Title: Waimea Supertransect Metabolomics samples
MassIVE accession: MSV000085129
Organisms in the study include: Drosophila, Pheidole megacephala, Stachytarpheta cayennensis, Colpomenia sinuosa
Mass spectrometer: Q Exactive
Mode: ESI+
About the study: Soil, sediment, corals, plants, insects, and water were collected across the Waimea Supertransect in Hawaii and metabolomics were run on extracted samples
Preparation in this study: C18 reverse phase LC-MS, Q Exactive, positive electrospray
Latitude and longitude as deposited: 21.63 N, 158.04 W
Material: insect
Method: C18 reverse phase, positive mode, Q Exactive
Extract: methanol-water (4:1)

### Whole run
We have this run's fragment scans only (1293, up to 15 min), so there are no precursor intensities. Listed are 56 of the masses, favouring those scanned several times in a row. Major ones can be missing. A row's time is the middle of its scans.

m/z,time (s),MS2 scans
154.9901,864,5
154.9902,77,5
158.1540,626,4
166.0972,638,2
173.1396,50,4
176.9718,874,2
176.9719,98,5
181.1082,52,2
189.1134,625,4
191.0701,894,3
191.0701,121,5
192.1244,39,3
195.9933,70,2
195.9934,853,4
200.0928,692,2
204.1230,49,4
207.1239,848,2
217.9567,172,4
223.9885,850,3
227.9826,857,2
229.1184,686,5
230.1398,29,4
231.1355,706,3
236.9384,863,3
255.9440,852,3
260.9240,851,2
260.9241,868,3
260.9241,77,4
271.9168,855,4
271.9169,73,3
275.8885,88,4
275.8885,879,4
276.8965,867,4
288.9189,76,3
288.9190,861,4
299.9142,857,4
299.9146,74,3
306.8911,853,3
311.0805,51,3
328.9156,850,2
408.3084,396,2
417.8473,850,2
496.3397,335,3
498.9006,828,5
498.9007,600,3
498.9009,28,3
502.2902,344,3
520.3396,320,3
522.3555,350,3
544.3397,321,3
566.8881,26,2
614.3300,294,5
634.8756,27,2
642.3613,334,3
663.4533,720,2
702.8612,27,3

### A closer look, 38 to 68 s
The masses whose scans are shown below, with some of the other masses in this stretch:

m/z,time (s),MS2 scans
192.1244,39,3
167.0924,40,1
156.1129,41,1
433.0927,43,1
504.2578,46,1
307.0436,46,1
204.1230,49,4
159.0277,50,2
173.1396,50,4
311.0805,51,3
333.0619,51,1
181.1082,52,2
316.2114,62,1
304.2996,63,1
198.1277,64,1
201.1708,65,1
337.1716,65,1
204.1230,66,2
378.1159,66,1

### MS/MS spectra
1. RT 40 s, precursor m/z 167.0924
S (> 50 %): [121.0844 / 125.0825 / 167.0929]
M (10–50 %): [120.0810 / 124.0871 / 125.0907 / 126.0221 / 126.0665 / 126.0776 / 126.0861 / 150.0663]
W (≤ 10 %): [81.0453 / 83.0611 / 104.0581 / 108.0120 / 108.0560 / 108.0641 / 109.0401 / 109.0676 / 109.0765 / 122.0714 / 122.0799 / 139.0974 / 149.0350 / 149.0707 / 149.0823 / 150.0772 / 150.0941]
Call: Peaks explained: 150.0663 C7H8N3O+, 125.0825 C5H9N4+, 124.0871 C6H10N3+. Likely formula C7H10N4O ([M+H]+, ion C7H11N4O+).

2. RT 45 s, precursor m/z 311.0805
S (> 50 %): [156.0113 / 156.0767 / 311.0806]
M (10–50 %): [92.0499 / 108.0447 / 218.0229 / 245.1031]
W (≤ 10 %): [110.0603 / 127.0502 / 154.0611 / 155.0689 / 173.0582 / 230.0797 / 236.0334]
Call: Fragment formulas: 156.0767 C6H10N3O2+, 156.0113 C6H6NO2S+. [M+H]+ of Sulfadimethoxine (C12H14N4O4S); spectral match. COc1cc(NS(=O)(=O)c2ccc(N)cc2)nc(OC)n1. Belongs to Benzenoids > Benzene and substituted derivatives.

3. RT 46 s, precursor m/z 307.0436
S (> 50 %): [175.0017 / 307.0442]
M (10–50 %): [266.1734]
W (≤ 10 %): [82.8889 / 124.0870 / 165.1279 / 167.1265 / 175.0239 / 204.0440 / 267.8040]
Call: Tentative formulas, best first: C8H12N4O7P+, score 0.10. Mass differences fit C5H8O4 to 175.0017. Fragments with one fitting formula: 124.0870 C6H10N3+.

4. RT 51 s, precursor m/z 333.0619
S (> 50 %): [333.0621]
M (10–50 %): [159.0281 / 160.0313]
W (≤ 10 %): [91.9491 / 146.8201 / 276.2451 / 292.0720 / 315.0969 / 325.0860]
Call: Appears at about the same time as scan 2, and the two masses fit one molecule, C12H14N4O4S, as [M+H]+ there and [M+Na]+ here. Likely Sulfadimethoxine, COc1cc(NS(=O)(=O)c2ccc(N)cc2)nc(OC)n1 (C12H14N4O4S, [M+Na]+). Confidence 0.74. Likely class: Benzene and substituted derivatives. This ion alone may not settle the call.

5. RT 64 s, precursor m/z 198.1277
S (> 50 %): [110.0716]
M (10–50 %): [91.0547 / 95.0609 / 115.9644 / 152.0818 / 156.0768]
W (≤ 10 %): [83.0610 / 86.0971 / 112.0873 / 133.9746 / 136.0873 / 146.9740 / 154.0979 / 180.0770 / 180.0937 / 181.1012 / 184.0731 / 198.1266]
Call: Composition C14H16N+; not identified further. This scan alone may not settle the call. Much of the strong signal is not assigned to this ion.

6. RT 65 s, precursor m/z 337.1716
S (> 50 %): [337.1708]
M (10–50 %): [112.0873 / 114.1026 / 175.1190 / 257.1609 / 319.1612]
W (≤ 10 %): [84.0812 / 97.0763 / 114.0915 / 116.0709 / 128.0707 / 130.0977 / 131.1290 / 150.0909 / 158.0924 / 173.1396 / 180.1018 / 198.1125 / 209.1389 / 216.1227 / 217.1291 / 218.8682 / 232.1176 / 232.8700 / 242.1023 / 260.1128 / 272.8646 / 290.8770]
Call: Tentative formulas, best first: C12H25N4O7+, score 0.86. Top candidate: [M+H]+ of C12H24N4O7. Mass differences fit H2O to 319.1612, C6H10O5 to 175.1190. Fragments with one fitting formula: 173.1396 C7H17N4O+, 158.0924 C6H12N3O2+, 130.0977 C5H12N3O+, 114.1026 C5H12N3+, 112.0873 C5H10N3+.

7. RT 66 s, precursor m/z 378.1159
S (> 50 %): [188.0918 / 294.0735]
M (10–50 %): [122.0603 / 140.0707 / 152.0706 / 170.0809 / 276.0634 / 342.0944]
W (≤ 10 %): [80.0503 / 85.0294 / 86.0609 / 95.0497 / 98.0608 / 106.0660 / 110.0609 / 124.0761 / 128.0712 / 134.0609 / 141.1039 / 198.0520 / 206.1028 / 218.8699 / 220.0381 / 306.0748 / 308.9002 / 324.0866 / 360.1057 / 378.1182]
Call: Assigned ions: 276.0634 C10H15NO6P+, 188.0918 C8H14NO4+, 170.0809 C8H12NO3+, 152.0706 C8H10NO2+, 140.0707 C7H10NO2+, 122.0603 C7H8NO+. Tentative composition C11H25NO11P+. Confidence 0.66.
Possible structures for C11H24NO11P [M+H]+ (probability):
O=P(O)(OCCNC1C(O)OC(CO)C(O)C1O)OCC(O)CO (in silico) (15%)
other (85%)

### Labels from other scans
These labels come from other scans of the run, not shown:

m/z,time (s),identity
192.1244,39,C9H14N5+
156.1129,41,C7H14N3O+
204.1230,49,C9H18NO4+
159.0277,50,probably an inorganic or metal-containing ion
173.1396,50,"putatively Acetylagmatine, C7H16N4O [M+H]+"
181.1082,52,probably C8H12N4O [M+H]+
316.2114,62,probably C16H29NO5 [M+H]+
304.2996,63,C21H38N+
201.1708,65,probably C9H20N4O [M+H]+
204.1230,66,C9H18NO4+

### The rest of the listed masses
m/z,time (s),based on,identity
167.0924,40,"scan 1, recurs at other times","probably C7H10N4O [M+H]+ (perhaps background, or a peak's tail)"
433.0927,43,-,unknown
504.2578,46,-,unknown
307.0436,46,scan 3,unknown
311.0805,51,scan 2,"putatively Sulfadimethoxine, C12H14N4O4S [M+H]+, often an added standard"
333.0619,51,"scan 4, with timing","probably [M+Na]+ of the molecule that gives 311.0805 (putatively Sulfadimethoxine), often an added standard"
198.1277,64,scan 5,probably C14H16N+ (the spectrum may be mixed)
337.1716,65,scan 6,unknown
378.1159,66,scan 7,tentatively C11H25NO11P+

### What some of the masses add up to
- At 51 s, 2 masses probably come from one molecule, putatively Sulfadimethoxine (C12H14N4O4S), often an added standard: 311.0805 [M+H]+ and 333.0619 [M+Na]+.